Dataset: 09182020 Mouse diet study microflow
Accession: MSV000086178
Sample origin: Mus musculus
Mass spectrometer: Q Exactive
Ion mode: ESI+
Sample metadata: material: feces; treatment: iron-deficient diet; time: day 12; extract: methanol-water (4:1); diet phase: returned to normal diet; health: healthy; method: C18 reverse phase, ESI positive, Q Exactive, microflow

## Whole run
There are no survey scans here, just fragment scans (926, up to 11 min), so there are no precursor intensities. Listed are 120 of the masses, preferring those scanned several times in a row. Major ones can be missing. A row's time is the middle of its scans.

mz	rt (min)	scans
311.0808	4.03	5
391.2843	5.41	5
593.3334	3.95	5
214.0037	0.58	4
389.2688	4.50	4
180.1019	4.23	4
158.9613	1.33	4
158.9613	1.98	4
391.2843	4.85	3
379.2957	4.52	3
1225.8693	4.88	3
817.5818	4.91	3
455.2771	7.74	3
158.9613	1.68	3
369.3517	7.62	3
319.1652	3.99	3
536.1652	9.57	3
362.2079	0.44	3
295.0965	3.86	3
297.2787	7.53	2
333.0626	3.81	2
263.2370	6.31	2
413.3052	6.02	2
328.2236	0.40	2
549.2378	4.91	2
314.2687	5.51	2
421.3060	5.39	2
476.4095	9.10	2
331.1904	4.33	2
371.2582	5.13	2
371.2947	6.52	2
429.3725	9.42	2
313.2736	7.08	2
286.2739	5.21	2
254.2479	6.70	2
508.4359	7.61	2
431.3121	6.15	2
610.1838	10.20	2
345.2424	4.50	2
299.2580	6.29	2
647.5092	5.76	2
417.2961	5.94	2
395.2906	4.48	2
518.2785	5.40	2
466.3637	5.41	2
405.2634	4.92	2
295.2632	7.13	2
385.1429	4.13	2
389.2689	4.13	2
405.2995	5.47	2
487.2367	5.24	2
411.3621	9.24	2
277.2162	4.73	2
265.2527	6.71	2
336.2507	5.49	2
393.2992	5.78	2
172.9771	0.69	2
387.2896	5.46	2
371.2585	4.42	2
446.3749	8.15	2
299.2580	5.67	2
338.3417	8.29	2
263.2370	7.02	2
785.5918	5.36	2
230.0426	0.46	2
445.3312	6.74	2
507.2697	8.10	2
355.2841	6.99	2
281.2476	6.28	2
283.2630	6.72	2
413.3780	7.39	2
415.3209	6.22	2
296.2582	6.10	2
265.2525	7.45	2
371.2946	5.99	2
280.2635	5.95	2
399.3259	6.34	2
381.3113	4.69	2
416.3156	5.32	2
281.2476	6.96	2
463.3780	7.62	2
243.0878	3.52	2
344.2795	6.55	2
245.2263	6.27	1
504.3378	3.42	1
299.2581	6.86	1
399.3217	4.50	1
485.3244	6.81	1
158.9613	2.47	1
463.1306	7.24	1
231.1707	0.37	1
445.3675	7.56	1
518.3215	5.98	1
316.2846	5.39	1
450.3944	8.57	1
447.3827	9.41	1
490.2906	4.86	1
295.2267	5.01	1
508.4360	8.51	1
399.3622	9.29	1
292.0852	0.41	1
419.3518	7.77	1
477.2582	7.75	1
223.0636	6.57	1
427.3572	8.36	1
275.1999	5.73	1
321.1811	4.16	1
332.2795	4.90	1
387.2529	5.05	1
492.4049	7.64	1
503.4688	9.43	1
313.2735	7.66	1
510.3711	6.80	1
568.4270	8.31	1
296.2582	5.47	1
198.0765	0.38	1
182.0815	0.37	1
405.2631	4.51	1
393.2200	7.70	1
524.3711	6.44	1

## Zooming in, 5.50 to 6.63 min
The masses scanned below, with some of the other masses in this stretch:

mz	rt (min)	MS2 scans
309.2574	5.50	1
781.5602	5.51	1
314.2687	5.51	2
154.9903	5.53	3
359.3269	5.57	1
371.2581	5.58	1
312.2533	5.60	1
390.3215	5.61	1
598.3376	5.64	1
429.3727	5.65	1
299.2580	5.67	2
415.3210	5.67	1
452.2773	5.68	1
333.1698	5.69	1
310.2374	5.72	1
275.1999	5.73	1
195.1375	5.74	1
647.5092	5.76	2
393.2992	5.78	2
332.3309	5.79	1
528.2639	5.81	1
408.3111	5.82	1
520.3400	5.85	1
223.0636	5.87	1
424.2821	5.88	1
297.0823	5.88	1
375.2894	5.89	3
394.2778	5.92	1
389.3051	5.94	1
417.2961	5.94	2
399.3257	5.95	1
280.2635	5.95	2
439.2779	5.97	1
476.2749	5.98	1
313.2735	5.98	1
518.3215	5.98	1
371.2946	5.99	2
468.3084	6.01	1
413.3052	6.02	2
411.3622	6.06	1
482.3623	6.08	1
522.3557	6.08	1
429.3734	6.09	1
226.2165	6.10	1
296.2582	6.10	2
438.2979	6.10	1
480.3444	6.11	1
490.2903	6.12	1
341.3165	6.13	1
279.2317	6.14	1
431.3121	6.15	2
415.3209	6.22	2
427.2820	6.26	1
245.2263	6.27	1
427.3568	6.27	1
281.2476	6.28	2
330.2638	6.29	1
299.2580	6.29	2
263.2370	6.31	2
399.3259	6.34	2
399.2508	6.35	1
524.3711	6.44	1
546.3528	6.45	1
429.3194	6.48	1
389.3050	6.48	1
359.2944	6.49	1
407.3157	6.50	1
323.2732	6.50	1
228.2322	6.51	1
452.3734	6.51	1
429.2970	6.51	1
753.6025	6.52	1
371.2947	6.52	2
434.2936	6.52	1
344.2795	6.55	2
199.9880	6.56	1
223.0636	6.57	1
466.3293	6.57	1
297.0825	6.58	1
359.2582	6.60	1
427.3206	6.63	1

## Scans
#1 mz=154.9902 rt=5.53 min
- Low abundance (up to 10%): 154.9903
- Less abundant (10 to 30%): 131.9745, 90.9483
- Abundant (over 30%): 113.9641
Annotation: Likely inorganic or metal-containing ion.

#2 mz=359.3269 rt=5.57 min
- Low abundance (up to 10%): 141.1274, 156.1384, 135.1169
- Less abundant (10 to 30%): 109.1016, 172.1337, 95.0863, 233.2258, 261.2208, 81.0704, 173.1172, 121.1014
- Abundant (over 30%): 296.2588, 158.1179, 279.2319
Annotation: Tentative composition C20H43N2O3+.
Fragment ions: 296.2588 = C18H34NO2+; 173.1172 = C9H17O3+; 172.1337 = C9H18NO2+; 158.1179 = C8H16NO2+; 156.1384 = C9H18NO+; 141.1274 = C9H17O+; 135.1169 = C10H15+; 109.1016 = C8H13+; 95.0863 = C7H11+; 81.0704 = C6H9+

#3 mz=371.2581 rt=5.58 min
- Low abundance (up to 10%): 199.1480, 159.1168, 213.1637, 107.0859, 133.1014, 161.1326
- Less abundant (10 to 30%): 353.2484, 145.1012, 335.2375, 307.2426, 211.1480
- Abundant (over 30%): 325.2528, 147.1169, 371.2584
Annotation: Composition C24H35O3+; not identified further.
Fragment ions: 371.2584 = precursor; 353.2484 = C24H33O2+ loss of H2O; 335.2375 = C24H31O+ loss of 2 H2O; 325.2528 = C23H33O+ loss of CH2O2; 307.2426 = C23H31+ loss of CH2O2 + H2O; 213.1637 = C16H21+; 211.1480 = C16H19+; 199.1480 = C15H19+; 161.1326 = C12H17+; 159.1168 = C12H15+; 147.1169 = C11H15+; 145.1012 = C11H13+; 133.1014 = C10H13+; 107.0859 = C8H11+

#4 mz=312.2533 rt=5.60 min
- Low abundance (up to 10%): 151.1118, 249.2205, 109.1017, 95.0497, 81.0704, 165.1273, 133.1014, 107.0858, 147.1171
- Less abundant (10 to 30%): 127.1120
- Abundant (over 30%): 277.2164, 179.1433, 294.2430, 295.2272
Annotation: Composition C18H34NO3+; not identified further.
Fragment ions: 295.2272 = C18H31O3+ loss of NH3; 294.2430 = C18H32NO2+ loss of H2O; 277.2164 = C18H29O2+ loss of H2O + NH3; 179.1433 = C12H19O+; 165.1273 = C11H17O+; 151.1118 = C10H15O+; 147.1171 = C11H15+; 133.1014 = C10H13+; 127.1120 = C8H15O+; 109.1017 = C8H13+; 107.0858 = C8H11+; 95.0497 = C6H7O+; 81.0704 = C6H9+

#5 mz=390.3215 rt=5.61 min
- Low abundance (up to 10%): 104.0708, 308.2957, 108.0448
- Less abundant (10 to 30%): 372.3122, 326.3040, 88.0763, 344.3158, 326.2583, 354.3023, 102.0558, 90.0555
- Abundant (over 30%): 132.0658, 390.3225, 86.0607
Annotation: C21H44NO5+; most likely C21H43NO5 as [M+H]+. No structure assigned.
Ranked candidates for C21H43NO5 [M+H]+: CCCCCCCCCCCCCCC(O)C(O)C(CO)NC(C)C(=O)O (in silico) (0.18); something else (0.82)
Fragment ions: 390.3225 = precursor; 372.3122 = C21H42NO4+ loss of H2O; 344.3158 = C20H42NO3+ loss of CH2O2; 308.2957 = C20H38NO+; 132.0658 = C5H10NO3+; 108.0448 = C6H6NO+; 104.0708 = C4H10NO2+; 102.0558 = C4H8NO2+; 90.0555 = C3H8NO2+; 88.0763 = C4H10NO+; 86.0607 = C4H8NO+

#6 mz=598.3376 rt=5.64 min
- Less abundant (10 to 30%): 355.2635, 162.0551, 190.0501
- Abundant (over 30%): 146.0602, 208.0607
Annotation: Ranked ion formulas (unconfirmed): C34H48NO8+ 0.87. If C34H48NO8+: fragment formulas: 355.2635 C24H35O2+, 208.0607 C10H10NO4+, 190.0501 C10H8NO3+, 162.0551 C9H8NO2+, 146.0602 C9H8NO+. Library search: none.

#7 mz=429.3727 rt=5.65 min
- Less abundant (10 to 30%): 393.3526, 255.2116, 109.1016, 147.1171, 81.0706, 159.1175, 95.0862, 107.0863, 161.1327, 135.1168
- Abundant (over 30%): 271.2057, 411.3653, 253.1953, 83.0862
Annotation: Composition C29H49O2+; not identified further. Likely class: Steroids and steroid derivatives.
Fragment ions: 393.3526 = C29H45+ loss of 2 H2O; 271.2057 = C19H27O+; 255.2116 = C19H27+; 161.1327 = C12H17+; 159.1175 = C12H15+; 147.1171 = C11H15+; 135.1168 = C10H15+; 109.1016 = C8H13+; 107.0863 = C8H11+; 95.0862 = C7H11+; 83.0862 = C6H11+; 81.0706 = C6H9+

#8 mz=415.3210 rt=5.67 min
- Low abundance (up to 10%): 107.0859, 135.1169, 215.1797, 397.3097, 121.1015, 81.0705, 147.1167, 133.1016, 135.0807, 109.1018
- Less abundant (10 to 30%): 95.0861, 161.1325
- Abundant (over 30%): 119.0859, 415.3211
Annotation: Composition C27H43O3+; not identified further. Likely class: Steroids and steroid derivatives.
Fragment ions: 415.3211 = precursor; 215.1797 = C16H23+; 161.1325 = C12H17+; 147.1167 = C11H15+; 135.1169 = C10H15+; 135.0807 = C9H11O+; 133.1016 = C10H13+; 119.0859 = C9H11+; 109.1018 = C8H13+; 107.0859 = C8H11+; 95.0861 = C7H11+; 81.0705 = C6H9+

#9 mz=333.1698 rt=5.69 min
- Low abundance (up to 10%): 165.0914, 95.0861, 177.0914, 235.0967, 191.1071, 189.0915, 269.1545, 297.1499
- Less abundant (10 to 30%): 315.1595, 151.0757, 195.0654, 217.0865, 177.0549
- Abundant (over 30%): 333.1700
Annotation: Composition C19H25O5+; not identified further.
Fragment ions: 333.1700 = precursor; 315.1595 = C19H23O4+ loss of H2O; 297.1499 = C19H21O3+ loss of 2 H2O; 269.1545 = C18H21O2+ loss of CH2O2 + H2O; 235.0967 = C13H15O4+ loss of C6H10O; 217.0865 = C13H13O3+; 195.0654 = C10H11O4+; 191.1071 = C12H15O2+; 189.0915 = C12H13O2+; 177.0914 = C11H13O2+; 177.0549 = C10H9O3+; 165.0914 = C10H13O2+; 151.0757 = C9H11O2+; 95.0861 = C7H11+

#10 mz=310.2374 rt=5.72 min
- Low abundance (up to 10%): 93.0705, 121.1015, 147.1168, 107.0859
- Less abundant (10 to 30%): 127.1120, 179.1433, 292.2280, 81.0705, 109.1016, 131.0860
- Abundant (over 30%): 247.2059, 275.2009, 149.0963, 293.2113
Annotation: Composition C18H32NO3+; not identified further.
Fragment ions: 293.2113 = C18H29O3+ loss of NH3; 292.2280 = C18H30NO2+ loss of H2O; 275.2009 = C18H27O2+ loss of H2O + NH3; 247.2059 = C17H27O+ loss of CH5NO2; 179.1433 = C12H19O+; 149.0963 = C10H13O+; 147.1168 = C11H15+; 131.0860 = C10H11+; 127.1120 = C8H15O+; 109.1016 = C8H13+; 107.0859 = C8H11+; 93.0705 = C7H9+; 81.0705 = C6H9+

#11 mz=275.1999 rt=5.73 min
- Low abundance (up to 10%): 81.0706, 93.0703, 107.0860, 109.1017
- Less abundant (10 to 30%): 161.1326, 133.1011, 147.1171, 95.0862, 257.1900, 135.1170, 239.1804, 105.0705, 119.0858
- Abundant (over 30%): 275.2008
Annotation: Composition C18H27O2+; not identified further. Likely class: Fatty Acyls.
Fragment ions: 275.2008 = precursor; 257.1900 = C18H25O+ loss of H2O; 239.1804 = C18H23+ loss of 2 H2O; 161.1326 = C12H17+; 147.1171 = C11H15+; 135.1170 = C10H15+; 133.1011 = C10H13+; 119.0858 = C9H11+; 109.1017 = C8H13+; 107.0860 = C8H11+; 105.0705 = C8H9+; 95.0862 = C7H11+; 93.0703 = C7H9+; 81.0706 = C6H9+

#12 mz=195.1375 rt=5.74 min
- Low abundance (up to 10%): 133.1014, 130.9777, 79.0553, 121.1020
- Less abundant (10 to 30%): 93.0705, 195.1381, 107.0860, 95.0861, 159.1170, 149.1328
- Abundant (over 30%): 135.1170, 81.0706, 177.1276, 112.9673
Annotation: Composition C12H19O2+; not identified further. Likely class: Lactones.
Fragment ions: 195.1381 = precursor; 177.1276 = C12H17O+ loss of H2O; 159.1170 = C12H15+ loss of 2 H2O; 149.1328 = C11H17+ loss of CH2O2; 135.1170 = C10H15+ loss of C2H4O2; 133.1014 = C10H13+ loss of C2H6O2; 107.0860 = C8H11+ loss of C4H8O2; 95.0861 = C7H11+; 93.0705 = C7H9+; 81.0706 = C6H9+; 79.0553 = C6H7+

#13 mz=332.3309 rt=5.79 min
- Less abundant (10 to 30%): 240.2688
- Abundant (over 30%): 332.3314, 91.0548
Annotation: [M]+ of C23H42N: Benzyl-dimethyl-tetradecylammonium, CCCCCCCCCCCCCC[N+](C)(C)Cc1ccccc1, or an isomer much like it. Likely class: Benzene and substituted derivatives.
Fragment ions: 332.3314 = precursor; 240.2688 = C16H34N+ loss of C7H8; 91.0548 = C7H7+

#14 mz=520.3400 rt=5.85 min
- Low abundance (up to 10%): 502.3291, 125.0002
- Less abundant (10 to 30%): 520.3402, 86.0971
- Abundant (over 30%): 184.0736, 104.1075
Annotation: [M+H]+ of LPC 18:2, C26H50NO7P (rule-based lipid annotation).
Fragment ions: 520.3402 = precursor; 502.3291 = C26H49NO6P+ loss of H2O; 184.0736 = C5H15NO4P+; 125.0002 = C2H6O4P+; 104.1075 = C5H14NO+; 86.0971 = C5H12N+

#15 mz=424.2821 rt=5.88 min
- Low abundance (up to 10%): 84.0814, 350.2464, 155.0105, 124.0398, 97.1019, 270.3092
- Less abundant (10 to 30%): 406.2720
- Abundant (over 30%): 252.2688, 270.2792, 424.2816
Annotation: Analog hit: LPE O-16:1 | [M+H]+ | delta -14.0157 | -CH2. Likely C20H42NO6P, observed as [M+H]+. Suggests one CH2 fewer (demethylated form or lower homolog).
Fragment ions: 424.2816 = precursor; 406.2720 = C20H41NO5P+ loss of H2O; 350.2464 = C17H37NO4P+ loss of C3H6O2; 270.2792 = C17H36NO+; 252.2688 = C17H34N+; 155.0105 = C3H8O5P+; 97.1019 = C7H13+; 84.0814 = C5H10N+

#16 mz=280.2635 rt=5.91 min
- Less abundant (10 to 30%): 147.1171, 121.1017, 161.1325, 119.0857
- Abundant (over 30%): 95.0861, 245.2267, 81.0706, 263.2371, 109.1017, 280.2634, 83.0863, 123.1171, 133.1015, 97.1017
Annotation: Composition C18H34NO+; not identified further.
Fragment ions: 280.2634 = precursor; 263.2371 = C18H31O+ loss of NH3; 245.2267 = C18H29+ loss of H2O + NH3; 147.1171 = C11H15+; 133.1015 = C10H13+; 123.1171 = C9H15+; 119.0857 = C9H11+; 109.1017 = C8H13+; 97.1017 = C7H13+; 95.0861 = C7H11+; 83.0863 = C6H11+; 81.0706 = C6H9+

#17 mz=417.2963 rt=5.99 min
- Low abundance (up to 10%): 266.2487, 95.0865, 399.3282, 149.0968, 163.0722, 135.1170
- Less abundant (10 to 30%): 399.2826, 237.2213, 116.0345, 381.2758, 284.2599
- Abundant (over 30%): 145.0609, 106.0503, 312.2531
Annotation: C21H41N2O6+; most likely C21H40N2O6 as [M+H]+. No structure assigned.
Ranked candidates for C21H40N2O6 [M+H]+: CCCCCCCCCCCCCC(O)CC(=O)NCC(=O)NC(CO)C(=O)O (in silico) (0.15); CC(C)CCCCCCCCCCC(O)CC(=O)NCC(=O)NC(CO)C(=O)O (in silico) (0.06); something else (0.79)
Fragment ions: 381.2758 = C21H37N2O4+ loss of 2 H2O; 312.2531 = C18H34NO3+; 284.2599 = C17H34NO2+; 266.2487 = C17H32NO+; 237.2213 = C16H29O+; 163.0722 = C5H11N2O4+; 149.0968 = C10H13O+; 145.0609 = C5H9N2O3+; 135.1170 = C10H15+; 116.0345 = C4H6NO3+; 106.0503 = C3H8NO3+; 95.0865 = C7H11+

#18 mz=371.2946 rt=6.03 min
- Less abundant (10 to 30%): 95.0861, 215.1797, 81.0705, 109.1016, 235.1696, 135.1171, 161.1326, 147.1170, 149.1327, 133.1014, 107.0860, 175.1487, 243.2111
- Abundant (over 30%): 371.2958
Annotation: Composition C25H39O2+; not identified further.
Fragment ions: 371.2958 = precursor; 243.2111 = C18H27+; 235.1696 = C15H23O2+; 215.1797 = C16H23+; 175.1487 = C13H19+; 161.1326 = C12H17+; 149.1327 = C11H17+; 147.1170 = C11H15+; 135.1171 = C10H15+; 133.1014 = C10H13+; 109.1016 = C8H13+; 107.0860 = C8H11+; 95.0861 = C7H11+; 81.0705 = C6H9+

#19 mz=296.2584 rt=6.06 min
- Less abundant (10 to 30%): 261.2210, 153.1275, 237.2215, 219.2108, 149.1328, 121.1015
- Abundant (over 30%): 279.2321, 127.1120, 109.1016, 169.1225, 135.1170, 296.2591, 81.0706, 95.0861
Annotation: Composition C18H34NO2+; not identified further.
Fragment ions: 296.2591 = precursor; 279.2321 = C18H31O2+ loss of NH3; 261.2210 = C18H29O+ loss of H2O + NH3; 237.2215 = C16H29O+ loss of C2H5NO; 219.2108 = C16H27+ loss of C2H7NO2; 169.1225 = C10H17O2+; 153.1275 = C10H17O+; 149.1328 = C11H17+; 135.1170 = C10H15+; 127.1120 = C8H15O+; 109.1016 = C8H13+; 95.0861 = C7H11+; 81.0706 = C6H9+

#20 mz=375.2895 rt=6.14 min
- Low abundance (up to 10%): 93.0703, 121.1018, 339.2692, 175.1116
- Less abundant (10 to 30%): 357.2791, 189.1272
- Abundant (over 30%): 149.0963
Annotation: Composition C24H39O3+; not identified further.
Fragment ions: 357.2791 = C24H37O2+ loss of H2O; 189.1272 = C13H17O+; 149.0963 = C10H13O+

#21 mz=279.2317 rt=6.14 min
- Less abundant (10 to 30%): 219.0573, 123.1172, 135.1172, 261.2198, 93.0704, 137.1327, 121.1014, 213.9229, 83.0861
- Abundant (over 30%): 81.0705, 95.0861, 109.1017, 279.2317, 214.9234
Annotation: Likely the lipid FA 18:3 (C18H30O2, [M+H]+).
Fragment ions: 279.2317 = precursor; 137.1327 = C10H17+; 135.1172 = C10H15+; 123.1172 = C9H15+; 109.1017 = C8H13+; 95.0861 = C7H11+; 93.0704 = C7H9+; 83.0861 = C6H11+; 81.0705 = C6H9+

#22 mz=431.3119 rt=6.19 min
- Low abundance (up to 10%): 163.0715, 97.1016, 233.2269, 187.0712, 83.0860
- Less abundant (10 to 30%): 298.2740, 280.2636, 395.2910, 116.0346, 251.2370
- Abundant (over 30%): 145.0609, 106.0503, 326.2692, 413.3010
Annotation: C22H43N2O6+; most likely C22H42N2O6 as [M+H]+. No structure assigned. Likely class: Carboxylic acids and derivatives.
Fragment ions: 413.3010 = C22H41N2O5+ loss of H2O; 395.2910 = C22H39N2O4+ loss of 2 H2O; 326.2692 = C19H36NO3+; 298.2740 = C18H36NO2+; 280.2636 = C18H34NO+; 251.2370 = C17H31O+; 233.2269 = C17H29+; 187.0712 = C7H11N2O4+; 163.0715 = C5H11N2O4+; 145.0609 = C5H9N2O3+; 116.0346 = C4H6NO3+; 106.0503 = C3H8NO3+; 97.1016 = C7H13+; 83.0860 = C6H11+

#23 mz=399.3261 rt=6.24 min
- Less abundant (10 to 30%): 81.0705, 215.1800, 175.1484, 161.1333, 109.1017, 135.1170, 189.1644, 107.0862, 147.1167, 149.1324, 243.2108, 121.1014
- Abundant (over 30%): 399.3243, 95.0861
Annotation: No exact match. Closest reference: 5beta-Cholestane-3alpha,7alpha,26-triol, CC(CO)CCCC(C)C1CCC2C3C(O)CC4CC(O)CCC4(C)C3CCC12C ([M+H-2H2O]+ 385.3465), shifted by +13.9793 (+O -H2). That gives C27H43O2+. Most simply CH2 oxidized to a carbonyl, position undetermined. The formula is firmer than the structure.
Fragment ions: 399.3243 = precursor; 243.2108 = C18H27+; 215.1800 = C16H23+; 189.1644 = C14H21+; 175.1484 = C13H19+; 161.1333 = C12H17+; 149.1324 = C11H17+; 147.1167 = C11H15+; 135.1170 = C10H15+; 109.1017 = C8H13+; 107.0862 = C8H11+; 95.0861 = C7H11+

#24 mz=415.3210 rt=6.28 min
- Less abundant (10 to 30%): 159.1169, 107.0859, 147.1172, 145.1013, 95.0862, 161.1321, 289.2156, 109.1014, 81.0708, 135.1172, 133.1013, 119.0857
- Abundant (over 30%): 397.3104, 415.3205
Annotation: Composition C27H43O3+; not identified further.
Fragment ions: 415.3205 = precursor; 397.3104 = C27H41O2+ loss of H2O; 161.1321 = C12H17+; 159.1169 = C12H15+; 147.1172 = C11H15+; 145.1013 = C11H13+; 135.1172 = C10H15+; 133.1013 = C10H13+; 119.0857 = C9H11+; 109.1014 = C8H13+; 107.0859 = C8H11+; 95.0862 = C7H11+; 81.0708 = C6H9+

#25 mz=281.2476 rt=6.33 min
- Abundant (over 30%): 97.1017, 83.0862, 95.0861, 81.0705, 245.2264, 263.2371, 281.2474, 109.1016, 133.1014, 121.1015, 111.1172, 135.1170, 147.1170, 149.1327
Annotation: Composition C18H33O2+; not identified further.
Fragment ions: 281.2474 = precursor; 263.2371 = C18H31O+ loss of H2O; 245.2264 = C18H29+ loss of 2 H2O; 149.1327 = C11H17+; 147.1170 = C11H15+; 135.1170 = C10H15+; 133.1014 = C10H13+; 111.1172 = C8H15+; 109.1016 = C8H13+; 97.1017 = C7H13+; 95.0861 = C7H11+; 83.0862 = C6H11+; 81.0705 = C6H9+

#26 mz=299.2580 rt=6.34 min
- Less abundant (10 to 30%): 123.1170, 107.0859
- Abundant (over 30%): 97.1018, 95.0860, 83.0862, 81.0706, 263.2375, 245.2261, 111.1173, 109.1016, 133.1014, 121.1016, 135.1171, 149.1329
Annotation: Composition C18H35O3+; not identified further.
Fragment ions: 263.2375 = C18H31O+ loss of 2 H2O; 245.2261 = C18H29+ loss of 3 H2O; 149.1329 = C11H17+; 135.1171 = C10H15+; 133.1014 = C10H13+; 123.1170 = C9H15+; 111.1173 = C8H15+; 109.1016 = C8H13+; 107.0859 = C8H11+; 97.1018 = C7H13+; 95.0860 = C7H11+; 83.0862 = C6H11+; 81.0706 = C6H9+

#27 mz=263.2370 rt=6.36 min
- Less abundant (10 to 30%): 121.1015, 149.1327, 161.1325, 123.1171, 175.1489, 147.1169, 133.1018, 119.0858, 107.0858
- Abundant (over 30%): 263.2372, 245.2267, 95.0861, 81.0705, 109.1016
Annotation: Composition C18H31O+; not identified further.
Fragment ions: 263.2372 = precursor; 245.2267 = C18H29+ loss of H2O; 175.1489 = C13H19+ loss of C5H12O; 161.1325 = C12H17+; 149.1327 = C11H17+; 147.1169 = C11H15+; 133.1018 = C10H13+; 123.1171 = C9H15+; 119.0858 = C9H11+; 109.1016 = C8H13+; 107.0858 = C8H11+; 95.0861 = C7H11+; 81.0705 = C6H9+

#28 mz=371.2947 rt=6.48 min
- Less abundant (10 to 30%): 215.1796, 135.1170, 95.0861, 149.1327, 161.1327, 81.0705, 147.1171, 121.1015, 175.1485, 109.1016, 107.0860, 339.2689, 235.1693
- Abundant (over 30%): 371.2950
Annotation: Composition C25H39O2+; not identified further.
Fragment ions: 371.2950 = precursor; 339.2689 = C24H35O+ loss of CH4O; 235.1693 = C15H23O2+; 215.1796 = C16H23+; 175.1485 = C13H19+; 161.1327 = C12H17+; 149.1327 = C11H17+; 147.1171 = C11H15+; 135.1170 = C10H15+; 109.1016 = C8H13+; 107.0860 = C8H11+; 95.0861 = C7H11+; 81.0705 = C6H9+

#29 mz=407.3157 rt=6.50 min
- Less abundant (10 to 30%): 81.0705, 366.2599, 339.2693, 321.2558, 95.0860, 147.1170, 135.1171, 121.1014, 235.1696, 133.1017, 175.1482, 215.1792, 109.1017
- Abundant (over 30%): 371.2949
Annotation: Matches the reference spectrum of Methyl Deoxycholate. Formula C25H42O4, ion [M+H]+, structure COC(=O)CCC(C)C1CCC2C3CCC4CC(O)CCC4(C)C3CC(O)C12C. Stereochemistry is not determined.
Fragment ions: 371.2949 = C25H39O2+ loss of 2 H2O; 339.2693 = C24H35O+; 235.1696 = C15H23O2+; 215.1792 = C16H23+; 175.1482 = C13H19+; 147.1170 = C11H15+; 135.1171 = C10H15+; 133.1017 = C10H13+; 109.1017 = C8H13+; 95.0860 = C7H11+; 81.0705 = C6H9+

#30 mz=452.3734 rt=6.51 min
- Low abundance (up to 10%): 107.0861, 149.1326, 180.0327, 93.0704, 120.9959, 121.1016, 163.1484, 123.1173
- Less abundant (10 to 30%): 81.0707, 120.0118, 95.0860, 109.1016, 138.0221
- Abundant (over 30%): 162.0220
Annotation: By mass alone: 163.1484 C12H19+, 149.1326 C11H17+, 123.1173 C9H15+, 109.1016 C8H13+, 107.0861 C8H11+, 95.0860 C7H11+, 93.0704 C7H9+. No confident formula. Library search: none.

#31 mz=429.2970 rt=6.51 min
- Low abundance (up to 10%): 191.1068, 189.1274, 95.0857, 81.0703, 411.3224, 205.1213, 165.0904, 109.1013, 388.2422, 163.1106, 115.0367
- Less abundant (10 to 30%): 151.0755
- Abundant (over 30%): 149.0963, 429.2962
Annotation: Appears at about the same time as scan 29, and together they fit one molecule, C25H42O4, as [M+H]+ there and [M+Na]+ here. Likely Methyl Deoxycholate, COC(=O)CCC(C)C1CCC2C3CCC4CC(O)CCC4(C)C3CC(O)C12C or a close isomer (C25H42O4, [M+Na]+). This ion alone may not settle the call.
Fragment ions: 429.2962 = precursor; 205.1213 = C11H18NaO2+; 191.1068 = C12H15O2+; 189.1274 = C13H17O+; 165.0904 = C10H13O2+; 151.0755 = C9H11O2+; 149.0963 = C10H13O+; 95.0857 = C7H11+; 81.0703 = C6H9+

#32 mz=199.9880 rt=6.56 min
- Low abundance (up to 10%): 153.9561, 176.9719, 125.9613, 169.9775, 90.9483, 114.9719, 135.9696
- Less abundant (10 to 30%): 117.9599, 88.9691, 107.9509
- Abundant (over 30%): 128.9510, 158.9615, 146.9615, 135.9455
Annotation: Likely inorganic or metal-containing ion.

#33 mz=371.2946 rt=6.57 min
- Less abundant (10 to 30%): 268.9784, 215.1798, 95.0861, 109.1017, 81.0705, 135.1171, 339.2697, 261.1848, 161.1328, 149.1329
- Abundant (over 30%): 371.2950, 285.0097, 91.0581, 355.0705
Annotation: Appears at about the same time as scan 29, and the two masses fit one molecule, C25H42O4, as [M+H]+ there and [M+H-2H2O]+ here. So this ion is probably C25H39O2+.
Fragment ions: 371.2950 = precursor; 339.2697 = C24H35O+ loss of CH4O; 261.1848 = C17H25O2+; 215.1798 = C16H23+; 161.1328 = C12H17+; 149.1329 = C11H17+; 135.1171 = C10H15+; 109.1017 = C8H13+; 95.0861 = C7H11+; 81.0705 = C6H9+

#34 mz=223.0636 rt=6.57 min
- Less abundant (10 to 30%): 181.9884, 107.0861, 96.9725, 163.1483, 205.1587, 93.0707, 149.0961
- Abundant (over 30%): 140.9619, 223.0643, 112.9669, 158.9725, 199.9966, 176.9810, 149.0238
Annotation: By mass alone: 107.0861 C8H11+. No confident formula. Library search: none.

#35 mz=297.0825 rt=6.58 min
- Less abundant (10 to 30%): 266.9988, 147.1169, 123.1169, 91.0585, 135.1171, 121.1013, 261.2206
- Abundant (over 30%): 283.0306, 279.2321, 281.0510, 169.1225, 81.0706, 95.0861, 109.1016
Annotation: By mass alone: 95.0861 C7H11+, 81.0706 C6H9+. No confident formula. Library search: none.

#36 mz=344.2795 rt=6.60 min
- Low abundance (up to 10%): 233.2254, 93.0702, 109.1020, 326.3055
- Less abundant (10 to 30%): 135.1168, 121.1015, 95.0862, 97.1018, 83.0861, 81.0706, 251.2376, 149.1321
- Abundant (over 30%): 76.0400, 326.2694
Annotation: Composition C19H38NO4+; not identified further. Likely class: Carboxylic acids and derivatives.
Fragment ions: 326.2694 = C19H36NO3+ loss of H2O; 251.2376 = C17H31O+ loss of C2H7NO3; 149.1321 = C11H17+; 135.1168 = C10H15+; 109.1020 = C8H13+; 97.1018 = C7H13+; 95.0862 = C7H11+; 93.0702 = C7H9+; 83.0861 = C6H11+; 81.0706 = C6H9+; 76.0400 = C2H6NO2+

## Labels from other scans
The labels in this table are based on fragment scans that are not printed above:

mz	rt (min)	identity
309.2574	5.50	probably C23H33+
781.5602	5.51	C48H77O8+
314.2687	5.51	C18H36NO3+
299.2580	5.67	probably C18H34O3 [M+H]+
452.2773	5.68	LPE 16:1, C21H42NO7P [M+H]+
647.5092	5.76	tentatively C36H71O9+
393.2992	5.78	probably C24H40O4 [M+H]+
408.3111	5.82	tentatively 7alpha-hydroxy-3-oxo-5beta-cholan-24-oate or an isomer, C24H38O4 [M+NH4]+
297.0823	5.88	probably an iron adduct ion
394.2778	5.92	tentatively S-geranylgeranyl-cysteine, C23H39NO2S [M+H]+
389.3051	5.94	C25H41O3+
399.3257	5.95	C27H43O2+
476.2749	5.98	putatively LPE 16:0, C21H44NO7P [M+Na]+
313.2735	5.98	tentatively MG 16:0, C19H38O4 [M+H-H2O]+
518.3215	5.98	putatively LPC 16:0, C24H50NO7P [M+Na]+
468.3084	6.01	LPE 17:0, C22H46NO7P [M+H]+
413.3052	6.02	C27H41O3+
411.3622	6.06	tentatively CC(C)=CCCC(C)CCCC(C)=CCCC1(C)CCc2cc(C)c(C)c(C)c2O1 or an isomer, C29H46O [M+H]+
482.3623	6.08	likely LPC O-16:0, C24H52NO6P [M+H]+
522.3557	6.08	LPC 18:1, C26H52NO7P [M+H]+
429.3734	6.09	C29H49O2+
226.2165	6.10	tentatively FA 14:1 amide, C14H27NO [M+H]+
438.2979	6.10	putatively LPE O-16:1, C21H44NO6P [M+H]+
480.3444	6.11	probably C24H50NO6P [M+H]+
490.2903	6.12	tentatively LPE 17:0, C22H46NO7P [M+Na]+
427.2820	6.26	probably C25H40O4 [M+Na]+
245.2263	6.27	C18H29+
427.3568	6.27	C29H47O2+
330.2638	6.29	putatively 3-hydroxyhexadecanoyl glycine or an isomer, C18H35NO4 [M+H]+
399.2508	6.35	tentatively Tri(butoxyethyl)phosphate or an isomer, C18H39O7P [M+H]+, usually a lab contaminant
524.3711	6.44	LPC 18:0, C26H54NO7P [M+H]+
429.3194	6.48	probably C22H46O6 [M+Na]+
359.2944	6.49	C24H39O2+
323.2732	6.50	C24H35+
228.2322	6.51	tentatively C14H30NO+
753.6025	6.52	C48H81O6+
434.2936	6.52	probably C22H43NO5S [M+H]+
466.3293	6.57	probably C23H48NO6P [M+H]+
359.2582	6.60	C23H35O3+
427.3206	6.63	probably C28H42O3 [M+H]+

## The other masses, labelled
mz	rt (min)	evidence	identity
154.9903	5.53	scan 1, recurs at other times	probably an inorganic or metal-containing ion (perhaps background, or a peak's tail)
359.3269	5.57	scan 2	tentatively C20H43N2O3+
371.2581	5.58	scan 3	C24H35O3+
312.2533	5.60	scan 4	C18H34NO3+
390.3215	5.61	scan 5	probably C21H43NO5 [M+H]+
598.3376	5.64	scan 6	unknown
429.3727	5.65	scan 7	C29H49O2+
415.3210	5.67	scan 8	C27H43O3+
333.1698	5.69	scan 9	C19H25O5+
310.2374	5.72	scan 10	C18H32NO3+
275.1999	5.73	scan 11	C18H27O2+
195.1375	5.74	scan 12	C12H19O2+
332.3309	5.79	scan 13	Benzyl-dimethyl-tetradecylammonium or an isomer, C23H42N [M]+, usually a lab contaminant
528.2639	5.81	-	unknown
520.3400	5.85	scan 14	LPC 18:2, C26H50NO7P [M+H]+
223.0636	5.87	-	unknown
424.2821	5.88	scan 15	probably C20H42NO6P [M+H]+
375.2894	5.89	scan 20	C24H39O3+
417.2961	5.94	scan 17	probably C21H40N2O6 [M+H]+
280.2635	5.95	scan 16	C18H34NO+
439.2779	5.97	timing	probably [M+Na]+ of the molecule that gives 417.2961 (C21H40N2O6)
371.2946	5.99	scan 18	C25H39O2+
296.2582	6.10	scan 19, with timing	probably [M+NH4]+ of the molecule that gives 279.2317 (likely FA 18:3)
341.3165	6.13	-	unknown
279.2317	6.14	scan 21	likely FA 18:3, C18H30O2 [M+H]+
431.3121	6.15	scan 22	probably C22H42N2O6 [M+H]+
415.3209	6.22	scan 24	C27H43O3+
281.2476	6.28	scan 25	C18H33O2+
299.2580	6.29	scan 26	C18H35O3+
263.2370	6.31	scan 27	C18H31O+
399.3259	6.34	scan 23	C27H43O2+
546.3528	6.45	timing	probably [M+Na]+ of the molecule that gives 524.3711 (LPC 18:0)
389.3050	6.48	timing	probably [M+H-H2O]+ of the molecule that gives 407.3157 (putatively Methyl Deoxycholate)
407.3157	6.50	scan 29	putatively Methyl Deoxycholate, C25H42O4 [M+H]+
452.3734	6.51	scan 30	unknown
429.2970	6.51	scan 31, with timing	probably [M+Na]+ of the molecule that gives 407.3157 (putatively Methyl Deoxycholate)
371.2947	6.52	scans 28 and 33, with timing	probably [M+H-2H2O]+ of the molecule that gives 407.3157 (putatively Methyl Deoxycholate)
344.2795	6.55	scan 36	C19H38NO4+
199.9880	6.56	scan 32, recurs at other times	probably an inorganic or metal-containing ion (perhaps background, or a peak's tail)
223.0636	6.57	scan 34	unknown
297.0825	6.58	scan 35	unknown

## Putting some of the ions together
- At 5.94 min, 2 masses probably come from one molecule, C21H40N2O6: 417.2961 [M+H]+ and 439.2779 [M+Na]+.
- At 6.14 min, 2 masses probably come from one molecule, likely FA 18:3 (C18H30O2): 279.2317 [M+H]+ and 296.2582 [M+NH4]+.
- At 6.44 min, 2 masses probably come from one molecule, LPC 18:0 (C26H54NO7P): 524.3711 [M+H]+ and 546.3528 [M+Na]+.
- At 6.50 min, 4 masses probably come from one molecule, putatively Methyl Deoxycholate (C25H42O4): 407.3157 [M+H]+, 429.2970 [M+Na]+, 389.3050 [M+H-H2O]+ and 371.2947 [M+H-2H2O]+.